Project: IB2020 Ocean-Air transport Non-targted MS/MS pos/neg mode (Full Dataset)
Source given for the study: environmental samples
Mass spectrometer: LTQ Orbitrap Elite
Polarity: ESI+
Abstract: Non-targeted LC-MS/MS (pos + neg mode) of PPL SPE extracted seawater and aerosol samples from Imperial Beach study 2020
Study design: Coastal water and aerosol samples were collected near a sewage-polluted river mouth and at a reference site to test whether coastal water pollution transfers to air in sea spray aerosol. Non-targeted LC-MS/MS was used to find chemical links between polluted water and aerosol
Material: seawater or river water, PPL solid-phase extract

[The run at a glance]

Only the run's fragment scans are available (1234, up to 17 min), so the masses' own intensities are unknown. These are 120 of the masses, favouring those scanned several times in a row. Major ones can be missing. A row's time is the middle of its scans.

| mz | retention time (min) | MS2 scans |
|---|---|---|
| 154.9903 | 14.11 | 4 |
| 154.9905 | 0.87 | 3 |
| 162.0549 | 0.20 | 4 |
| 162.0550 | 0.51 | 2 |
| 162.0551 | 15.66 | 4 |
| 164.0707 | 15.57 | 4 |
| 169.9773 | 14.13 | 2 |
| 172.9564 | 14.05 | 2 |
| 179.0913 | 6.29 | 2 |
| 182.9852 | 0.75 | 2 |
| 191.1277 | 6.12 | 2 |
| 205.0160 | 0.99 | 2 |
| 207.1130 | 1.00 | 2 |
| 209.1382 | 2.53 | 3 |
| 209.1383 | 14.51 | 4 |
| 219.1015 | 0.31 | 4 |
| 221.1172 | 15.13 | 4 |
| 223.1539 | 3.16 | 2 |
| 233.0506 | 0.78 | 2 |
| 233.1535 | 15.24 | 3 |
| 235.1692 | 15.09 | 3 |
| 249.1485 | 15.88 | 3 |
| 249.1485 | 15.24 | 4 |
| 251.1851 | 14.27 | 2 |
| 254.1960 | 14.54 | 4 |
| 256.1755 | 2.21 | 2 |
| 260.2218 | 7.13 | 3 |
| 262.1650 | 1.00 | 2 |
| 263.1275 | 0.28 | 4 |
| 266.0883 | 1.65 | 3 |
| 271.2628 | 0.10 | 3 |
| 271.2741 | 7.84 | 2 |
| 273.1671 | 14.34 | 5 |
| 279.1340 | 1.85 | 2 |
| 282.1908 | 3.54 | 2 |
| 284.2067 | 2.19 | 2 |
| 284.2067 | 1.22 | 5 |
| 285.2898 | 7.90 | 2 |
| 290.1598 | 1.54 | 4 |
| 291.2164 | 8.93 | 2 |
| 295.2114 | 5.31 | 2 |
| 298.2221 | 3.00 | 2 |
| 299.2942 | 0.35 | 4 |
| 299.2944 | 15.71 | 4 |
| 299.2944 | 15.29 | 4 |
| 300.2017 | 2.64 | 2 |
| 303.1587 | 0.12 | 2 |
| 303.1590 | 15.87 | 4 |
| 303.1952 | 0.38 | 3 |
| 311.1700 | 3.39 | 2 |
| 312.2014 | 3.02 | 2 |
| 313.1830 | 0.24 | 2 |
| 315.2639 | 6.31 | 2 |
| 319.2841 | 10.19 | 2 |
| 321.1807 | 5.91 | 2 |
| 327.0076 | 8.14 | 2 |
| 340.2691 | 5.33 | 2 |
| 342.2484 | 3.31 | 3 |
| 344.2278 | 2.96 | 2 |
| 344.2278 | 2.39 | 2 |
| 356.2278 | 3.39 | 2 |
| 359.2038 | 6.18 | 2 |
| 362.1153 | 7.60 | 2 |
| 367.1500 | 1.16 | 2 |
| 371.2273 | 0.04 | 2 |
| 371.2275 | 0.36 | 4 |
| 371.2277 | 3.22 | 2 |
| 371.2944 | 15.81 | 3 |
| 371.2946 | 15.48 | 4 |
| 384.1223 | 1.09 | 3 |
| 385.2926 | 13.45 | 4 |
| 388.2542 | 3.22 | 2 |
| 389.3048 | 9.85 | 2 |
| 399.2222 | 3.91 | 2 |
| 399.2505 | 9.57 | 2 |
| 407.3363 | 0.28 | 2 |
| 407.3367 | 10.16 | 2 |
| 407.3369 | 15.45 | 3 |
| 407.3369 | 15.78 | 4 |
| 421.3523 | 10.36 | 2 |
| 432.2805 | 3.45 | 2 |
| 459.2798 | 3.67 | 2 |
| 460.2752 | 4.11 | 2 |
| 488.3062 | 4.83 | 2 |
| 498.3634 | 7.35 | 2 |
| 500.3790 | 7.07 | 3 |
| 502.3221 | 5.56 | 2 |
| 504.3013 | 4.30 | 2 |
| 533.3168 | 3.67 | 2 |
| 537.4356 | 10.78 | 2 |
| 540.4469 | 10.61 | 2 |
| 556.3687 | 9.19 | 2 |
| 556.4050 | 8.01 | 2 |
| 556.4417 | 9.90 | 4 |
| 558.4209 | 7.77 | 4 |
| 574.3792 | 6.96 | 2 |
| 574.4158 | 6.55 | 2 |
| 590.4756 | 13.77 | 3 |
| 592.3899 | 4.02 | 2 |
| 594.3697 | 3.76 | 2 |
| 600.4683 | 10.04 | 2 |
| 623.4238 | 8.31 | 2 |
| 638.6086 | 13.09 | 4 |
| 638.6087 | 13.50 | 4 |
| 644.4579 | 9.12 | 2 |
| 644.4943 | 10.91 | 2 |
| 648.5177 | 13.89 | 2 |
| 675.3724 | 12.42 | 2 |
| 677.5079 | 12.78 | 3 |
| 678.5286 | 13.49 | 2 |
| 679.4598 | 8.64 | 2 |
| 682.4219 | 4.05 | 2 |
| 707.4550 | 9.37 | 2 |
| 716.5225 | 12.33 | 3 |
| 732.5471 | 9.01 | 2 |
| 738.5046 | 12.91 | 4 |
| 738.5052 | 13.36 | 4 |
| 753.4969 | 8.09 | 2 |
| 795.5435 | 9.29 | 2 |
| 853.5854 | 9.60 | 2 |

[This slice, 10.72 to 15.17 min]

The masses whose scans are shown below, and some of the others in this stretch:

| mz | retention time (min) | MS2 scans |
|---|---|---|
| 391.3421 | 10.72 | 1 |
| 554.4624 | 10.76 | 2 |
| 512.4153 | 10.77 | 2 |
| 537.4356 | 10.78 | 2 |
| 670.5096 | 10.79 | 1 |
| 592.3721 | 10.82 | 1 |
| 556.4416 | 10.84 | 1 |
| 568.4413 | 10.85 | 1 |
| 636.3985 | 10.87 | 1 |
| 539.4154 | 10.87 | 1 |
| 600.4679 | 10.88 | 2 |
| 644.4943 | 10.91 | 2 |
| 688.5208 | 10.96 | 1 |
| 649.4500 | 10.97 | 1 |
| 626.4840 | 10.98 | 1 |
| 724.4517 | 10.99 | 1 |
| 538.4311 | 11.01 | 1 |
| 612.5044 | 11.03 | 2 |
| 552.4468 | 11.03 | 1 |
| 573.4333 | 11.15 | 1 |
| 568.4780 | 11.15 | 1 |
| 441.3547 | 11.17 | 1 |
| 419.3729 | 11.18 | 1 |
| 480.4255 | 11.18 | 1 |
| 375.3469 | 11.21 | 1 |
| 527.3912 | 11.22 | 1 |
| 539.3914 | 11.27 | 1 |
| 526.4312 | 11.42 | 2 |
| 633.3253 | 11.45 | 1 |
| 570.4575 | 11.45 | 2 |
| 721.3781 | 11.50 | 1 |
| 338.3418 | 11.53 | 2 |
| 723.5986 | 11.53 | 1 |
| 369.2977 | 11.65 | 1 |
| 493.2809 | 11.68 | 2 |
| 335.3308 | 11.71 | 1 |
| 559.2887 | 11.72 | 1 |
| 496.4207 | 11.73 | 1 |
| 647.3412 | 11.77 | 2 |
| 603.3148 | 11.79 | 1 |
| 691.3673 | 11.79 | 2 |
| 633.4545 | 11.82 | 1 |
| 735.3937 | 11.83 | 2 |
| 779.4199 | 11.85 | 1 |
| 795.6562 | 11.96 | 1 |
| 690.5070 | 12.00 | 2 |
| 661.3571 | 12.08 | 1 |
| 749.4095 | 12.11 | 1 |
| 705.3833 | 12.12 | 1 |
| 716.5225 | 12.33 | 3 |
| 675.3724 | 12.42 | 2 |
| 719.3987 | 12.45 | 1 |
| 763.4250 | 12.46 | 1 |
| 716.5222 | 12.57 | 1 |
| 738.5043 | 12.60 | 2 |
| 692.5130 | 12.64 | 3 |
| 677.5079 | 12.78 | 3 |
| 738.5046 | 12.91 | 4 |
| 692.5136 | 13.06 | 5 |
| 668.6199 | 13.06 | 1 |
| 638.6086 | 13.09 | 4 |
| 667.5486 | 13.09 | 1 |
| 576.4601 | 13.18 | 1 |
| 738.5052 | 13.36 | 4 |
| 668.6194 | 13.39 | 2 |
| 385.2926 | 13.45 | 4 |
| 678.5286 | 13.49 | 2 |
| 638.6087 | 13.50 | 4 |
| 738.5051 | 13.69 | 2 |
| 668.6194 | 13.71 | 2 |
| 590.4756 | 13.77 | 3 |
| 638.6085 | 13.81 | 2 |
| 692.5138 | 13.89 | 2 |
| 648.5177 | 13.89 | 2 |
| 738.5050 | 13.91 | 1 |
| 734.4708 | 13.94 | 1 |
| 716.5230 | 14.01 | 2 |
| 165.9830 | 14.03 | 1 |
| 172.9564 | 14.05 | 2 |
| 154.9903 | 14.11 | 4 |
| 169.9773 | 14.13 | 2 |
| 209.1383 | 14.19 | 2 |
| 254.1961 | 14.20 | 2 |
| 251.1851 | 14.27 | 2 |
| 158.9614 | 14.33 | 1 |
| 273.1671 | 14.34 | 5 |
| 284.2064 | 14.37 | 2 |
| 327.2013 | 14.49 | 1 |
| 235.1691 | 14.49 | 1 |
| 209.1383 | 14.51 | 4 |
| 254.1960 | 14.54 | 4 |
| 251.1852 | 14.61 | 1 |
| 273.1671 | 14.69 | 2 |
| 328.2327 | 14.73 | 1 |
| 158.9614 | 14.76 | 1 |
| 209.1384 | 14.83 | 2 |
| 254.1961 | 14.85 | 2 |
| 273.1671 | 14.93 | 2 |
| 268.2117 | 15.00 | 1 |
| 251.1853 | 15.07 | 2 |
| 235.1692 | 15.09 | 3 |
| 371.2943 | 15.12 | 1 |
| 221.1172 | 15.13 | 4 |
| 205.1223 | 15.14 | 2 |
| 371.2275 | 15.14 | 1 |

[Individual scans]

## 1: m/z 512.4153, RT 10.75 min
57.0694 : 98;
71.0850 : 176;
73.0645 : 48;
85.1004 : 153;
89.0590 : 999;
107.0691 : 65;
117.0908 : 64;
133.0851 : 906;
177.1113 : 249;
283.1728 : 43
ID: [M+NH4]+ of C26H54O8; a weak lead is Dodecylheptaglycol, CCCCCCCCCCCCOCCOCCOCCOCCOCCOCCOCCO or something close to it.
Fragment ions: 57.0694 C4H9+ | 71.0850 C5H11+ | 73.0645 C4H9O+ | 85.1004 C6H13+ | 89.0590 C4H9O2+ | 107.0691 C4H11O3+ | 117.0908 C6H13O2+ | 177.1113 C8H17O4+ | 283.1728 C12H27O7+

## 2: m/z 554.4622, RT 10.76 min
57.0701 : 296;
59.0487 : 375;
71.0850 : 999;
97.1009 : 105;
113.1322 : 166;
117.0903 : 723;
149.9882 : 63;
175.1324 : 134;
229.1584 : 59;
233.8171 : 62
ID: Ion C29H64NO8+, likely [M+NH4]+ of C29H60O8; structure open.
Fragment ions: 57.0701 C4H9+ | 59.0487 C3H7O+ | 71.0850 C5H11+ | 97.1009 C7H13+ | 113.1322 C8H17+ | 117.0903 C6H13O2+ | 175.1324 C9H19O3+ | 229.1584 C16H21O+
Candidates for C29H60O8 [M+NH4]+, with the chance of each: CCCCCCCCOCC(C)OCC(C)OCC(C)OCC(C)OCC(C)OCC(C)OCC(C)O (in silico) (14%) | CCCCC(CC)COCC(C)OCC(C)OCC(C)OCC(C)OCC(C)OCC(C)OCC(C)O (in silico) (6%) | something else (80%)

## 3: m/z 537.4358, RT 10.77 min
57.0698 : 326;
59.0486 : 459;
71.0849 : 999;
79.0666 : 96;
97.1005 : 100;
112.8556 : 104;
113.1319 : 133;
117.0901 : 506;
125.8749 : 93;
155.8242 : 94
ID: Appears at about the same time as scan 2, and together they fit one molecule, C29H60O8, as [M+NH4]+ there and [M+H]+ here. The ion is then C29H61O8+.
Fragment ions: 57.0698 C4H9+ | 59.0486 C3H7O+ | 71.0849 C5H11+ | 97.1005 C7H13+ | 113.1319 C8H17+ | 117.0901 C6H13O2+
Candidates for C29H60O8 [M+H]+, with the chance of each: CCCCCCCCOCC(C)OCC(C)OCC(C)OCC(C)OCC(C)OCC(C)OCC(C)O (in silico) (16%) | something else (84%)

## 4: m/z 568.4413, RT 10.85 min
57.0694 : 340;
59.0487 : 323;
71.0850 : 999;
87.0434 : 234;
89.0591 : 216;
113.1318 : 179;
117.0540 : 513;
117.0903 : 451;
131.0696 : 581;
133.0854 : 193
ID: Ion C29H62NO9+, likely [M+NH4]+ of C29H58O9; structure open.
Fragment ions: 57.0694 C4H9+ | 59.0487 C3H7O+ | 71.0850 C5H11+ | 87.0434 C4H7O2+ | 89.0591 C4H9O2+ | 113.1318 C8H17+ | 117.0540 C5H9O3+ | 117.0903 C6H13O2+ | 131.0696 C6H11O3+

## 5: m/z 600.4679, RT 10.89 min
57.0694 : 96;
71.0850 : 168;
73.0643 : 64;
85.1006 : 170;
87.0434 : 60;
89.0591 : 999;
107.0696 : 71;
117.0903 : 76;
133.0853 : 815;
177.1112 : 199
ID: Polidocanol, C30H62O10, [M+NH4]+, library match (level 2). SMILES CCCCCCCCCCCCOCCOCCOCCOCCOCCOCCOCCOCCOCCO Chain, branch and double-bond positions are not determined.
Fragment ions: 57.0694 C4H9+ | 71.0850 C5H11+ | 73.0643 C4H9O+ | 85.1006 C6H13+ | 87.0434 C4H7O2+ | 89.0591 C4H9O2+ | 107.0696 C4H11O3+ | 117.0903 C6H13O2+ | 177.1112 C8H17O4+

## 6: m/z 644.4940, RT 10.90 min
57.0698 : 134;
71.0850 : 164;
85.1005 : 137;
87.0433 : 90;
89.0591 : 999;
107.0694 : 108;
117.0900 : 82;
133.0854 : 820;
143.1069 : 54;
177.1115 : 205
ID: [M+NH4]+ of C32H66O11; a weak lead is CCCCCCCCCCCCOCCOCCOCCOCCOCCOCCOCCOCCOCCOCCO or something close to it. Likely class: Organooxygen compounds.
Fragment ions: 57.0698 C4H9+ | 71.0850 C5H11+ | 85.1005 C6H13+ | 87.0433 C4H7O2+ | 89.0591 C4H9O2+ | 107.0694 C4H11O3+ | 117.0900 C6H13O2+ | 177.1115 C8H17O4+

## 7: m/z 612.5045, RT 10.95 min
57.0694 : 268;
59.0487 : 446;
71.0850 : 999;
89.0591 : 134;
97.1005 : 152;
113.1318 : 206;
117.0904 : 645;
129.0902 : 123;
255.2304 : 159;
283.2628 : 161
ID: Ion C32H70NO9+, likely [M+NH4]+ of C32H66O9; structure open.
Fragment ions: 57.0694 C4H9+ | 59.0487 C3H7O+ | 71.0850 C5H11+ | 97.1005 C7H13+ | 113.1318 C8H17+ | 117.0904 C6H13O2+ | 129.0902 C7H13O2+ | 255.2304 C16H31O2+
Candidates for C32H66O9 [M+NH4]+, with the chance of each: CCCCCCCCOCC(C)OCC(C)OCC(C)OCC(C)OCC(C)OCC(C)OCC(C)OCC(C)O (in silico) (11%) | CCCCC(CC)COCC(C)OCC(C)OCC(C)OCC(C)OCC(C)OCC(C)OCC(C)OCC(C)O (in silico) (5%) | something else (84%)

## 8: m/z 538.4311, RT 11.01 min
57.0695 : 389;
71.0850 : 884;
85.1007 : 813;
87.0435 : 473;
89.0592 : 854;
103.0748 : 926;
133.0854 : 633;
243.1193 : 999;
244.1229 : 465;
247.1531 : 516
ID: Ion formula probably C28H60NO8+. This ion alone may not settle the call.
Fragment ions: 57.0695 C4H9+ | 71.0850 C5H11+ | 85.1007 C6H13+ | 87.0435 C4H7O2+ | 103.0748 C5H11O2+ | 247.1531 C12H23O5+

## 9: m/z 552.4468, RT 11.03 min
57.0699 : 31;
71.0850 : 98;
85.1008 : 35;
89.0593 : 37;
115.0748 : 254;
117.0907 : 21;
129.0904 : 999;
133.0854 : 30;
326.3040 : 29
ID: Ion C29H62NO8+, likely [M+NH4]+ of C29H58O8; structure open.
Fragment ions: 71.0850 C5H11+ | 115.0748 C6H11O2+ | 129.0904 C7H13O2+

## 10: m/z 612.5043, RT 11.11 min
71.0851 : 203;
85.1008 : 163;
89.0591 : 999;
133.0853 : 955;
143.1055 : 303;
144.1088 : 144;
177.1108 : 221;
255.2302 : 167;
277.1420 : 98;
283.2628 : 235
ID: [M+NH4]+ of C32H66O9; a weak lead is CCCCCCCCCCCCCCCCOCCOCCOCCOCCOCCOCCOCCOCCO or something close to it. Likely class: Organooxygen compounds.
Fragment ions: 71.0851 C5H11+ | 85.1008 C6H13+ | 143.1055 C8H15O2+ | 255.2302 C16H31O2+

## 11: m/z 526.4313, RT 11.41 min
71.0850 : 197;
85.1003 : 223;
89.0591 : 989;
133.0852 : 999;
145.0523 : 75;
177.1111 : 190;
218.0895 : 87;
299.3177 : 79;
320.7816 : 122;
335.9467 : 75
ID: [M+NH4]+ of C27H56O8; a weak lead is CCCCCCCCCCCCCOCCOCCOCCOCCOCCOCCOCCO or something close to it.
Fragment ions: 71.0850 C5H11+ | 85.1003 C6H13+

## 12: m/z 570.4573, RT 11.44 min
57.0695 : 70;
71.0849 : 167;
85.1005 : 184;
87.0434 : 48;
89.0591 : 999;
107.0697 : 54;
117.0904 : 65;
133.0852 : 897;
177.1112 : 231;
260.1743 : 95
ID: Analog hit: Polidocanol | CCCCCCCCCCCCOCCOCCOCCOCCOCCOCCOCCOCCOCCO | [M+NH4]+ | delta -30.0106 | -CH2O. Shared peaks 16, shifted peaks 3. Formula C29H60O9, [M+NH4]+. The link is tentative.
Fragment ions: 57.0695 C4H9+ | 71.0849 C5H11+ | 85.1005 C6H13+ | 87.0434 C4H7O2+ | 89.0591 C4H9O2+ | 107.0697 C4H11O3+ | 117.0904 C6H13O2+ | 177.1112 C8H17O4+

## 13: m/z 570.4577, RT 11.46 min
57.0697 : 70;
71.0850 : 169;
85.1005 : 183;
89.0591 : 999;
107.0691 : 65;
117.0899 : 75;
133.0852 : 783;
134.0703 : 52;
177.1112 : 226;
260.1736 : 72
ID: Ion C29H64NO9+, likely [M+NH4]+ of C29H60O9; structure open. Likely class: Organooxygen compounds.
Fragment ions: 57.0697 C4H9+ | 71.0850 C5H11+ | 85.1005 C6H13+ | 89.0591 C4H9O2+ | 107.0691 C4H11O3+ | 117.0899 C6H13O2+ | 177.1112 C8H17O4+
Candidates for C29H60O9 [M+NH4]+, with the chance of each: CCCCCCCCCCCCCOCCOCCOCCOCCOCCOCCOCCOCCO (22%) | CCCCCCCCCCCC(C)OCCOCCOCCOCCOCCOCCOCCOCCO (15%) | something else (63%)

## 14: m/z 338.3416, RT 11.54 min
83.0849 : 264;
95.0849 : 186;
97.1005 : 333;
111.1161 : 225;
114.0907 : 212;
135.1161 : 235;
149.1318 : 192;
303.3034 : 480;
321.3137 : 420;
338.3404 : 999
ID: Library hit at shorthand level: FA 22:1 amide | C22H43NO | [M+H]+.
Fragment ions: 83.0849 C6H11+ | 95.0849 C7H11+ | 97.1005 C7H13+ | 111.1161 C8H15+ | 114.0907 C6H12NO+ | 135.1161 C10H15+ | 149.1318 C11H17+ | 303.3034 C22H39+ | 321.3137 C22H41O+ | 338.3404 C22H44NO+ (precursor)

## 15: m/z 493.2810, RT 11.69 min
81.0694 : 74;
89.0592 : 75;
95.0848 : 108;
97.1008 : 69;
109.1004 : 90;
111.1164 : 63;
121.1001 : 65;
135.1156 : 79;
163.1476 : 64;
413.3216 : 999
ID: Ion formula probably C22H46NaO8S+.
Fragment ions: 81.0694 C6H9+ | 89.0592 C4H9O2+ | 95.0848 C7H11+ | 97.1008 C7H13+ | 109.1004 C8H13+ | 111.1164 C8H15+ | 121.1001 C9H13+ | 135.1156 C10H15+ | 163.1476 C12H19+ | 413.3216 C22H46NaO5+
Candidates for C22H46O8S [M+Na]+, with the chance of each: CCCCCCCCCCCCCCOCCOCCOCCOCCOS(=O)(=O)O (17%) | CCCCCCCCCCCCCCCCOCC(O)COCC(O)COS(=O)(=O)O (in silico) (3%) | something else (80%)

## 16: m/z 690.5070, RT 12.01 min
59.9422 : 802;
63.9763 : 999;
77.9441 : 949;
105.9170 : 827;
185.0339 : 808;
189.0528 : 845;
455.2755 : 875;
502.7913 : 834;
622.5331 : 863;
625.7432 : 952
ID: Reads as inorganic or metal-containing ion.

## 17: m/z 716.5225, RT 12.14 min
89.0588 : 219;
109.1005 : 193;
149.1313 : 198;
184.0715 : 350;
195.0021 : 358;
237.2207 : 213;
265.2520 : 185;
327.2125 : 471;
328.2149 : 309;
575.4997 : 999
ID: Composition C39H75NO8P+; not identified further.
Fragment ions: 109.1005 C8H13+ | 149.1313 C11H17+ | 184.0715 C5H15NO4P+ | 237.2207 C16H29O+ | 265.2520 C18H33O+ | 575.4997 C37H67O4+

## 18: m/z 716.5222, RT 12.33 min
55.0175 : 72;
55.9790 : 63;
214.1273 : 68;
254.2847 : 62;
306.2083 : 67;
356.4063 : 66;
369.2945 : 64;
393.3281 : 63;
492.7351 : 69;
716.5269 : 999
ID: Ion formula probably C39H75NO8P+.

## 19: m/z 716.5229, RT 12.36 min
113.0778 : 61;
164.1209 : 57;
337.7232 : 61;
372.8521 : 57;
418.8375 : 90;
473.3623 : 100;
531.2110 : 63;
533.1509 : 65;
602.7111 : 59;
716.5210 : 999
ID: Ion formula probably C39H75NO8P+. A better scan would help confirm this.

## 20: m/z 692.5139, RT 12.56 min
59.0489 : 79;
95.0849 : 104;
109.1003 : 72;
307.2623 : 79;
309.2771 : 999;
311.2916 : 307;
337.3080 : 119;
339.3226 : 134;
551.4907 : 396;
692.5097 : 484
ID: Losses from the precursor: C2H8NO4P to 551.4907. Low-mass fragments fit 109.1003 C8H13+, 95.0849 C7H11+, 59.0489 C3H7O+. Candidate ion formulas, none certain: C46H66N3O2+ 0.12.

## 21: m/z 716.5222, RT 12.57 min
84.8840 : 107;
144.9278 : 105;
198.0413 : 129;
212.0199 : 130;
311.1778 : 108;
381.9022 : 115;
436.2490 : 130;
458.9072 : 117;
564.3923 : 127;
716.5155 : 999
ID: Composition C39H75NO8P+; not identified further. A better scan would help confirm this.

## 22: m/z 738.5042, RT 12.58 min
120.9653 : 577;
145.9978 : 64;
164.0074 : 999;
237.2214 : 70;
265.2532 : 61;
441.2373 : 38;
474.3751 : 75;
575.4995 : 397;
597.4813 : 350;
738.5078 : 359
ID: Likely the lipid PE 34:2 (C39H74NO8P, [M+Na]+). This ion alone may not settle the call.
Fragment ions: 145.9978 C2H6NNaO3P+ | 164.0074 C2H8NNaO4P+ | 597.4813 C37H66NaO4+ | 738.5078 C39H74NNaO8P+ (precursor)

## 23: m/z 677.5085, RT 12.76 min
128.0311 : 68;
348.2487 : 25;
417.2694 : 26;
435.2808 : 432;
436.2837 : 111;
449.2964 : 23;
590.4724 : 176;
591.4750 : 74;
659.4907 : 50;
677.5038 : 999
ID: Ion C37H70N2NaO7+, likely [M+Na]+ of C37H70N2O7; structure open.
Fragment ions: 128.0311 C3H7NNaO3+ | 348.2487 C19H35NNaO3+ | 417.2694 C22H38N2NaO4+ | 435.2808 C22H40N2NaO5+ | 449.2964 C23H42N2NaO5+ | 590.4724 C34H65NNaO5+ | 677.5038 C37H70N2NaO7+ (precursor)
Candidates for C37H70N2O7 [M+Na]+, with the chance of each: CC(C)CCCCCCCCCCCC(=O)OC(CCCCCCCCCCCC(C)C)CC(=O)NCC(=O)NC(CO)C(=O)O (48%) | NAGlySer 15:0/17:0, CCCCCCCCCCCCCCC(=O)OC(CCCCCCCC)CCCCCCCC(=O)NCC(=O)NC(CO)C(=O)O (7%) | CCCC(C)CCCCCCCCCC(CC(=O)NCC(=O)NC(CO)C(=O)O)OC(=O)CCCCCCCCCCCC(C)C (5%) | something else (40%)

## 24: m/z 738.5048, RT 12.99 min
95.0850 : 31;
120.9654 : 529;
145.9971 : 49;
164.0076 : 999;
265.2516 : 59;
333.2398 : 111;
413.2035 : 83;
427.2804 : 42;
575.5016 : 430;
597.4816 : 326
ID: Ion C39H74NNaO8P+, likely [M+Na]+ of C39H74NO8P; structure open. Likely class: Glycerophospholipids.
Fragment ions: 145.9971 C2H6NNaO3P+ | 164.0076 C2H8NNaO4P+ | 265.2516 C18H33O+ | 333.2398 C21H33O3+ | 413.2035 C19H35NaO6P+ | 575.5016 C37H67O4+ | 597.4816 C37H66NaO4+

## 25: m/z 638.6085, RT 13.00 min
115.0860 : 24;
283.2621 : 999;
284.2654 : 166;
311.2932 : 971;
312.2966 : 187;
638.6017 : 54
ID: Ion formula probably C40H80NO4+.
Fragment ions: 283.2621 C18H35O2+ | 311.2932 C20H39O2+ | 638.6017 C40H80NO4+ (precursor)

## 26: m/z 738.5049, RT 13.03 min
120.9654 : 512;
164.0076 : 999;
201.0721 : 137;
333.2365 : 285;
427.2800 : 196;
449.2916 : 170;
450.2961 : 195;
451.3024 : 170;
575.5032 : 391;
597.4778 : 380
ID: Likely the lipid PE 34:2 (C39H74NO8P, [M+Na]+).

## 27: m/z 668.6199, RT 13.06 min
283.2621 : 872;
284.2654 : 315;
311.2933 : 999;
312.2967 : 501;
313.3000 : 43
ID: Ion formula probably C41H82NO5+.
Fragment ions: 283.2621 C18H35O2+ | 311.2933 C20H39O2+

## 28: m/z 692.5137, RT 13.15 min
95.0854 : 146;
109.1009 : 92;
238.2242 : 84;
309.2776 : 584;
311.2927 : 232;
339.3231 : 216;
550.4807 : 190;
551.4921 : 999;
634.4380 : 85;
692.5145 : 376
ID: Losses from the precursor: C2H8NO4P to 551.4921. Low-mass fragments fit 109.1009 C8H13+, 95.0854 C7H11+.

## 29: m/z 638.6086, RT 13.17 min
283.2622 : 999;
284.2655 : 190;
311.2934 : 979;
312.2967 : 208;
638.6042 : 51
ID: Ion formula probably C40H80NO4+.
Fragment ions: 283.2622 C18H35O2+ | 311.2934 C20H39O2+ | 638.6042 C40H80NO4+ (precursor)

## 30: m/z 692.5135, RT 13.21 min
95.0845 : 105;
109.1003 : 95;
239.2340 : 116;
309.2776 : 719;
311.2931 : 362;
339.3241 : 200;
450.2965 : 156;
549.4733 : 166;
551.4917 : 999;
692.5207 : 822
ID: Losses from the precursor: C2H8NO4P to 551.4917. Low-mass fragments fit 109.1003 C8H13+, 95.0845 C7H11+.

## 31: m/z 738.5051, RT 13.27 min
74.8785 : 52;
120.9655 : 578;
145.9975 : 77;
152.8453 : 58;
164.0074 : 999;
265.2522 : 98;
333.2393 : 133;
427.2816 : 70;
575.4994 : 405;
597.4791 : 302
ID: Ion C39H74NNaO8P+, likely [M+Na]+ of C39H74NO8P; structure open. Likely class: Glycerophospholipids.
Fragment ions: 145.9975 C2H6NNaO3P+ | 164.0074 C2H8NNaO4P+ | 265.2522 C18H33O+ | 333.2393 C19H34NaO3+

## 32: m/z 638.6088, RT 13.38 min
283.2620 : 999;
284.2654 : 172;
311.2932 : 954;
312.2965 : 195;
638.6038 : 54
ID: Ion formula probably C40H80NO4+.
Fragment ions: 283.2620 C18H35O2+ | 311.2932 C20H39O2+ | 638.6038 C40H80NO4+ (precursor)

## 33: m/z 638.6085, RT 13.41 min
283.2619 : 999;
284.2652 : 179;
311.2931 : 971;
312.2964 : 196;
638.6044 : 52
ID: Ion formula probably C40H80NO4+.
Fragment ions: 283.2619 C18H35O2+ | 311.2931 C20H39O2+ | 638.6044 C40H80NO4+ (precursor)

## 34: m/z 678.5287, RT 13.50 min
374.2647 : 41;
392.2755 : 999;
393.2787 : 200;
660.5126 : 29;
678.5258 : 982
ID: Ion C38H73NNaO7+, likely [M+Na]+ of C38H73NO7; structure open.
Fragment ions: 374.2647 C21H37NNaO3+ | 392.2755 C21H39NNaO4+ | 678.5258 C38H73NNaO7+ (precursor)

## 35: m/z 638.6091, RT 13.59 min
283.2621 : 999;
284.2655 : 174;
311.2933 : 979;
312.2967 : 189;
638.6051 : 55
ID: Ion formula probably C40H80NO4+.
Fragment ions: 283.2621 C18H35O2+ | 311.2933 C20H39O2+ | 638.6051 C40H80NO4+ (precursor)

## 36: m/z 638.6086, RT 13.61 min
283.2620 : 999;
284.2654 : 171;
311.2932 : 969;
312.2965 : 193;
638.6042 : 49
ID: Ion formula probably C40H80NO4+.
Fragment ions: 283.2620 C18H35O2+ | 311.2932 C20H39O2+ | 638.6042 C40H80NO4+ (precursor)

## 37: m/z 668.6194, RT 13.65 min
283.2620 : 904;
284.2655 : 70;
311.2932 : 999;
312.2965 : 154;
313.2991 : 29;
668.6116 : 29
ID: Ion formula probably C41H82NO5+.
Fragment ions: 283.2620 C18H35O2+ | 311.2932 C20H39O2+ | 668.6116 C41H82NO5+ (precursor)

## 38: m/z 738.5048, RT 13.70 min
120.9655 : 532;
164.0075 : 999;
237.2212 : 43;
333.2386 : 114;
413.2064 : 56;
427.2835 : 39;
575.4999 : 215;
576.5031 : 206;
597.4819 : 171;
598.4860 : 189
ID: Likely the lipid PE 34:2 (C39H74NO8P, [M+Na]+).
Fragment ions: 164.0075 C2H8NNaO4P+ | 333.2386 C19H34NaO3+ | 413.2064 C21H34O6P+ | 597.4819 C37H66NaO4+

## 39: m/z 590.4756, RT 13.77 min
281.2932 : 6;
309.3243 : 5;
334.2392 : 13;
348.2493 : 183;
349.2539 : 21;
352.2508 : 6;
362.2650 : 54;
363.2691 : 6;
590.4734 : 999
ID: Ion C34H65NNaO5+, likely [M+Na]+ of C34H65NO5; structure open.
Fragment ions: 348.2493 C19H35NNaO3+ | 362.2650 C20H37NNaO3+ | 590.4734 C34H65NNaO5+ (precursor)

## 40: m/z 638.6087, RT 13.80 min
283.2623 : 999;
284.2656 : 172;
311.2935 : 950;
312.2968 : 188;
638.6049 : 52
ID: Ion formula probably C40H80NO4+.
Fragment ions: 283.2623 C18H35O2+ | 311.2935 C20H39O2+ | 638.6049 C40H80NO4+ (precursor)

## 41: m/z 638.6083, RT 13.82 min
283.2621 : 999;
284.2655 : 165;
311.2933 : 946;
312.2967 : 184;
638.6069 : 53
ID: Ion formula probably C40H80NO4+.
Fragment ions: 283.2621 C18H35O2+ | 311.2933 C20H39O2+ | 638.6069 C40H80NO4+ (precursor)

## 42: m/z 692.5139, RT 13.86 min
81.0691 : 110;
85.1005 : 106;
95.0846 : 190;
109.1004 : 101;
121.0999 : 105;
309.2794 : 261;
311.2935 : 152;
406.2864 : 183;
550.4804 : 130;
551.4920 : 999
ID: Losses from the precursor: C2H8NO4P to 551.4920. Low-mass fragments fit 109.1004 C8H13+, 95.0846 C7H11+, 85.1005 C6H13+, 81.0691 C6H9+.

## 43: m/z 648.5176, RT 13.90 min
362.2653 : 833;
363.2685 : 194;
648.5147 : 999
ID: Ion formula probably C37H71NNaO6+.
Fragment ions: 362.2653 C20H37NNaO3+ | 648.5147 C37H71NNaO6+ (precursor)

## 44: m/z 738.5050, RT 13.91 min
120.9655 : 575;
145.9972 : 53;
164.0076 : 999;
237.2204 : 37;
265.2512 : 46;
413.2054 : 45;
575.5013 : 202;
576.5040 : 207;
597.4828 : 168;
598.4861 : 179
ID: Tentatively the lipid PE 34:2 (C39H74NO8P, [M+Na]+). A better scan would help confirm this.
Fragment ions: 145.9972 C2H6NNaO3P+ | 164.0076 C2H8NNaO4P+ | 265.2512 C18H33O+ | 575.5013 C37H67O4+

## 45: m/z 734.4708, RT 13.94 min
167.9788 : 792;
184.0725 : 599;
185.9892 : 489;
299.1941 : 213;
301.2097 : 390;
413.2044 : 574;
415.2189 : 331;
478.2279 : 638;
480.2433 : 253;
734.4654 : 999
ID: Candidate ion formulas, none certain: C41H65N3NaO7+ 0.09.

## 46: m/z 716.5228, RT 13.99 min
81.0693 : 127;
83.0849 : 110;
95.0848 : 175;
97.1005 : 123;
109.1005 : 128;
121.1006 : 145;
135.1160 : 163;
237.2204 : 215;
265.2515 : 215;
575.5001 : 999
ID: [M+H]+ of PE 34:2, C39H74NO8P (rule-based lipid annotation). Only the total of carbons and double bonds is known.
Fragment ions: 81.0693 C6H9+ | 83.0849 C6H11+ | 95.0848 C7H11+ | 97.1005 C7H13+ | 109.1005 C8H13+ | 121.1006 C9H13+ | 135.1160 C10H15+ | 237.2204 C16H29O+ | 265.2515 C18H33O+ | 575.5001 C37H67O4+

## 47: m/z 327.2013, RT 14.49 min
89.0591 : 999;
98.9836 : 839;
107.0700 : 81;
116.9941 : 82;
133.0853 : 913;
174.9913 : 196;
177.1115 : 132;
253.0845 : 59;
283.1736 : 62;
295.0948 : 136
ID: heptaethylene glycol, OCCOCCOCCOCCOCCOCCOCCO; C14H30O8, [M+H]+. No standard was run.
Fragment ions: 89.0591 C4H9O2+ from *CCOCCO | 107.0700 C4H11O3+ from *OCCOCCO | 177.1115 C8H17O4+ from *CCOCCOCCOCCO | 283.1736 C12H27O7+
Candidates for C14H30O8 [M+H]+, with the chance of each: heptaethylene glycol, OCCOCCOCCOCCOCCOCCOCCO (93%) | something else (7%)

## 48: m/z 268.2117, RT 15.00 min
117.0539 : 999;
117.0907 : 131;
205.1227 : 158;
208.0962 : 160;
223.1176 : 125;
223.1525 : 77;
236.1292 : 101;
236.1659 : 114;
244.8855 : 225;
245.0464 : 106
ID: Ion formula probably C12H30NO5+. The call may need more than this one scan.
Fragment ions: 117.0539 C5H9O3+ | 117.0907 C6H13O2+ | 223.1525 C10H23O5+

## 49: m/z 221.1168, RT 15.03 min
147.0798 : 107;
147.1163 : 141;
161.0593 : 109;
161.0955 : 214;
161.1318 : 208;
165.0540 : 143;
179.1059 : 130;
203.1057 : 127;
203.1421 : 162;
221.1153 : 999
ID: Composition C13H17O3+; not identified further.
Fragment ions: 147.0798 C10H11O+ | 147.1163 C11H15+ | 161.0593 C10H9O2+ | 161.0955 C11H13O+ | 165.0540 C9H9O3+ | 179.1059 C11H15O2+ | 203.1057 C13H15O2+ | 221.1153 C13H17O3+ (precursor)

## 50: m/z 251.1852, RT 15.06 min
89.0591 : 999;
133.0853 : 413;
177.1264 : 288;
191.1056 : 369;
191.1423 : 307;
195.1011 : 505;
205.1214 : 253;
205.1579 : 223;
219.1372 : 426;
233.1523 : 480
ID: [M+H]+ of C12H26O5; a weak lead is Tetraethyleneglycol monobutyl ether, CCCCOCCOCCOCCOCCO or something close to it.

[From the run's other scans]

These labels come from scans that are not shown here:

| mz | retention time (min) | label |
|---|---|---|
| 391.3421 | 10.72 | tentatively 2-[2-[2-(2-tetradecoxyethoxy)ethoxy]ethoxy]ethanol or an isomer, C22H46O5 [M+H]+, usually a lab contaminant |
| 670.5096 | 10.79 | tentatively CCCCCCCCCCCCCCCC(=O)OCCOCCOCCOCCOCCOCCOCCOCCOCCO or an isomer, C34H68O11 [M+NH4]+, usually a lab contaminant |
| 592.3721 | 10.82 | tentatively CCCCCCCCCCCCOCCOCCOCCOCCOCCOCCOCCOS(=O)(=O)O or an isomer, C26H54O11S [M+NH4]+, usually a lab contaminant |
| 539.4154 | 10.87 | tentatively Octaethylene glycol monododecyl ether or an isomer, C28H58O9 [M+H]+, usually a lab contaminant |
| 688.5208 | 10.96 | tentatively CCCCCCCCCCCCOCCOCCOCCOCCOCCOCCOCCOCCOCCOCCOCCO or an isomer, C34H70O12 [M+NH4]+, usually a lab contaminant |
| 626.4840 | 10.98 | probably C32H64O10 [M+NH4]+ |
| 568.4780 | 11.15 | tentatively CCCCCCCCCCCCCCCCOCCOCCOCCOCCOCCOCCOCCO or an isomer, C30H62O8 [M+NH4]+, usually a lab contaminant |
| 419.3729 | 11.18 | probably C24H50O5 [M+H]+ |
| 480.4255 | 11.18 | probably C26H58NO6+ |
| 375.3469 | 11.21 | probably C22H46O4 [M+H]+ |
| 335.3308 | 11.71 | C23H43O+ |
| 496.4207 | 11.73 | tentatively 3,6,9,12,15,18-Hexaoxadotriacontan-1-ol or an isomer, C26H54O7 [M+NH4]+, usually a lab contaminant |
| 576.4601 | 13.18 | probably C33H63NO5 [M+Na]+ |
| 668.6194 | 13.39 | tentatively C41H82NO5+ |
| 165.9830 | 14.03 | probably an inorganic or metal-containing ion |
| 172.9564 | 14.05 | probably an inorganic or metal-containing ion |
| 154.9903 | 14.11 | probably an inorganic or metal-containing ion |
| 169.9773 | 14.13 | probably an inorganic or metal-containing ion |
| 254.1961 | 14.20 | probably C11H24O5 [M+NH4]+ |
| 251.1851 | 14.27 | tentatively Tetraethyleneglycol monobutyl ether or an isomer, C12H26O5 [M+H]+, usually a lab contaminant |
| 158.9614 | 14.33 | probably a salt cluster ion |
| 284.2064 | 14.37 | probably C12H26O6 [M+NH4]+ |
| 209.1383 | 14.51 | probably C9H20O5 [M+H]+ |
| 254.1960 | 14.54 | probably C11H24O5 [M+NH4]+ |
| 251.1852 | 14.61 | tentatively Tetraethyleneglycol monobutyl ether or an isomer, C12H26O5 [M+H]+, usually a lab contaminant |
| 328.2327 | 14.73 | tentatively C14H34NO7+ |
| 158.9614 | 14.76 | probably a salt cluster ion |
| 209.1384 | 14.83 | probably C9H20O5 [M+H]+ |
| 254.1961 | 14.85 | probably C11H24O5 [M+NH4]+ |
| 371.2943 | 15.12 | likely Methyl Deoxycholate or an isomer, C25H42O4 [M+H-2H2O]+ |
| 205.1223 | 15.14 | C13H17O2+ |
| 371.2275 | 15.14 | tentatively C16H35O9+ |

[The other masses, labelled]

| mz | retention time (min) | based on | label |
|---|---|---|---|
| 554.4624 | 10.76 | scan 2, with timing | probably [M+NH4]+ of the molecule that gives 537.4356 (C29H60O8) |
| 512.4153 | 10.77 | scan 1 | tentatively Dodecylheptaglycol or an isomer, C26H54O8 [M+NH4]+, usually a lab contaminant |
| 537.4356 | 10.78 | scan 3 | probably C29H60O8 [M+H]+ |
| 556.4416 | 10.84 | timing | probably [M+NH4]+ of the molecule that gives 539.4154 (tentatively Octaethylene glycol monododecyl ether or an isomer), usually a lab contaminant |
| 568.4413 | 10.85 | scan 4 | probably C29H58O9 [M+NH4]+ |
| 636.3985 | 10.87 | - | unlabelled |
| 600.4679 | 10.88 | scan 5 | putatively Polidocanol or an isomer, C30H62O10 [M+NH4]+, usually a lab contaminant |
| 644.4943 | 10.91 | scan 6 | tentatively CCCCCCCCCCCCOCCOCCOCCOCCOCCOCCOCCOCCOCCOCCO or an isomer, C32H66O11 [M+NH4]+, usually a lab contaminant |
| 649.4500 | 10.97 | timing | probably [M+Na]+ of the molecule that gives 644.4943 (tentatively CCCCCCCCCCCCOCCOCCOCCOCCOCCOCCOCCOCCOCCOCCO or an isomer), usually a lab contaminant |
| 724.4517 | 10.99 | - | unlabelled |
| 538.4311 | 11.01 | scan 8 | tentatively C28H60NO8+ |
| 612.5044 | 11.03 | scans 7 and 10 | tentatively CCCCCCCCCCCCCCCCOCCOCCOCCOCCOCCOCCOCCOCCO or an isomer, C32H66O9 [M+NH4]+, usually a lab contaminant |
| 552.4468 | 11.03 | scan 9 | probably C29H58O8 [M+NH4]+ |
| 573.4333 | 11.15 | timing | probably [M+Na]+ of the molecule that gives 568.4780 (tentatively CCCCCCCCCCCCCCCCOCCOCCOCCOCCOCCOCCOCCO or an isomer), usually a lab contaminant |
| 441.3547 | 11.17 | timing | probably [M+Na]+ of the molecule that gives 419.3729 (C24H50O5) |
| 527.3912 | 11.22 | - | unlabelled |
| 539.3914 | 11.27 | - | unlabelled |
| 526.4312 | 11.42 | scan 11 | tentatively CCCCCCCCCCCCCOCCOCCOCCOCCOCCOCCOCCO or an isomer, C27H56O8 [M+NH4]+, usually a lab contaminant |
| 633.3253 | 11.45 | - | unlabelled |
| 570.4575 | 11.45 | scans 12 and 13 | probably C29H60O9 [M+NH4]+ |
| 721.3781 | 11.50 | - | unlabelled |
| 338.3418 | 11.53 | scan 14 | putatively FA 22:1 amide, C22H43NO [M+H]+, usually a lab contaminant |
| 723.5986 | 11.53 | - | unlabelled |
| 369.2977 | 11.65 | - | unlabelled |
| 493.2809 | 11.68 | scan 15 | tentatively C22H46NaO8S+ |
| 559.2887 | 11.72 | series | likely an ethoxylated polymer, in a series with steps of C2H4O |
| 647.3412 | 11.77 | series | likely an ethoxylated polymer, in a series with steps of C2H4O |
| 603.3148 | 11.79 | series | likely an ethoxylated polymer, in a series with steps of C2H4O |
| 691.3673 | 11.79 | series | likely an ethoxylated polymer, in a series with steps of C2H4O |
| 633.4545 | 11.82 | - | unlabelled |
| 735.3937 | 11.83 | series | likely an ethoxylated polymer, in a series with steps of C2H4O |
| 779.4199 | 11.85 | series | likely an ethoxylated polymer, in a series with steps of C2H4O |
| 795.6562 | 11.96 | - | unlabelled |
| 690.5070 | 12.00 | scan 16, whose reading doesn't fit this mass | unlabelled |
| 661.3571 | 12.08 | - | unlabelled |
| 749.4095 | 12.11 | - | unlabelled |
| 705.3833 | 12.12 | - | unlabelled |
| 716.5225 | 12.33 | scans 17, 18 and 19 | C39H75NO8P+ |
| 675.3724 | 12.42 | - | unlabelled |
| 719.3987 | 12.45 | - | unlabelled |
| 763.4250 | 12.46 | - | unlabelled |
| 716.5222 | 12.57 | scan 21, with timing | probably [M+H]+ of the molecule that gives 738.5043 (likely PE 34:2) |
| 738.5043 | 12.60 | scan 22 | likely PE 34:2, C39H74NO8P [M+Na]+ |
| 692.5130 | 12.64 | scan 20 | unlabelled |
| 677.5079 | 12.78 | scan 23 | probably C37H70N2O7 [M+Na]+ |
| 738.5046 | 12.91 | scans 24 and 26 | likely PE 34:2, C39H74NO8P [M+Na]+ |
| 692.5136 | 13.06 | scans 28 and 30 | unlabelled |
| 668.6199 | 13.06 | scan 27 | tentatively C41H82NO5+ |
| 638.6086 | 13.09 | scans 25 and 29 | tentatively C40H80NO4+ |
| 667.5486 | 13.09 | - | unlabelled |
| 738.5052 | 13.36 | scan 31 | probably C39H74NO8P [M+Na]+ |
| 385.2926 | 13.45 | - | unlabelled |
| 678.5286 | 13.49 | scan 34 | probably C38H73NO7 [M+Na]+ |
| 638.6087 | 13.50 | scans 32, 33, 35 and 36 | tentatively C40H80NO4+ |
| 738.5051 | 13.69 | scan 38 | likely PE 34:2, C39H74NO8P [M+Na]+ |
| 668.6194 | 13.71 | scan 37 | tentatively C41H82NO5+ |
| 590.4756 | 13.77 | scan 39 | probably C34H65NO5 [M+Na]+ |
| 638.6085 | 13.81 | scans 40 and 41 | tentatively C40H80NO4+ |
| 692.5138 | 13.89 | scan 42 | unlabelled |
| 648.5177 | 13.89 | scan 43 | tentatively C37H71NNaO6+ |
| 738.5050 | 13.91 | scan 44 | tentatively PE 34:2, C39H74NO8P [M+Na]+ |
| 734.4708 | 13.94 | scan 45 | unlabelled |
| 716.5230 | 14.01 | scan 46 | PE 34:2, C39H74NO8P [M+H]+ |
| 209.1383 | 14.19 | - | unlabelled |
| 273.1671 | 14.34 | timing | probably [M+Na]+ of the molecule that gives 251.1851 (tentatively Tetraethyleneglycol monobutyl ether or an isomer), usually a lab contaminant |
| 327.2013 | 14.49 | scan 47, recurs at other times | heptaethylene glycol, C14H30O8 [M+H]+, usually a lab contaminant (perhaps background, or a peak's tail) |
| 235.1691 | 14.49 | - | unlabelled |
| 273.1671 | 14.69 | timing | probably [M+Na]+ of the molecule that gives 251.1852 (tentatively Tetraethyleneglycol monobutyl ether or an isomer), usually a lab contaminant |
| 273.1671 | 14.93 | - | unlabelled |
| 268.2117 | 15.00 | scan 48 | tentatively C12H30NO5+ |
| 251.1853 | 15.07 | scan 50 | tentatively Tetraethyleneglycol monobutyl ether or an isomer, C12H26O5 [M+H]+, usually a lab contaminant |
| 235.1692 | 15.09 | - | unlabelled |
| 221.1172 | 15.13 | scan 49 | C13H17O3+ |

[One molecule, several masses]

- At 10.78 min, 2 masses probably come from one molecule, C29H60O8: 537.4356 [M+H]+ and 554.4624 [M+NH4]+.
- At 10.87 min, 2 masses probably come from one molecule, tentatively Octaethylene glycol monododecyl ether or an isomer (C28H58O9), usually a lab contaminant: 539.4154 [M+H]+ and 556.4416 [M+NH4]+.
- At 10.91 min, 2 masses probably come from one molecule, tentatively CCCCCCCCCCCCOCCOCCOCCOCCOCCOCCOCCOCCOCCOCCO or an isomer (C32H66O11), usually a lab contaminant: 644.4943 [M+NH4]+ and 649.4500 [M+Na]+.
- At 11.15 min, 2 masses probably come from one molecule, tentatively CCCCCCCCCCCCCCCCOCCOCCOCCOCCOCCOCCOCCO or an isomer (C30H62O8), usually a lab contaminant: 568.4780 [M+NH4]+ and 573.4333 [M+Na]+.
- At 11.18 min, 2 masses probably come from one molecule, C24H50O5: 419.3729 [M+H]+ and 441.3547 [M+Na]+.
- At 12.60 min, 2 masses probably come from one molecule, likely PE 34:2 (C39H74NO8P): 738.5043 [M+Na]+ and 716.5222 [M+H]+.
- At 14.27 min, 2 masses probably come from one molecule, tentatively Tetraethyleneglycol monobutyl ether or an isomer (C12H26O5), usually a lab contaminant: 251.1851 [M+H]+ and 273.1671 [M+Na]+.
- At 14.61 min, 2 masses probably come from one molecule, tentatively Tetraethyleneglycol monobutyl ether or an isomer (C12H26O5), usually a lab contaminant: 251.1852 [M+H]+ and 273.1671 [M+Na]+.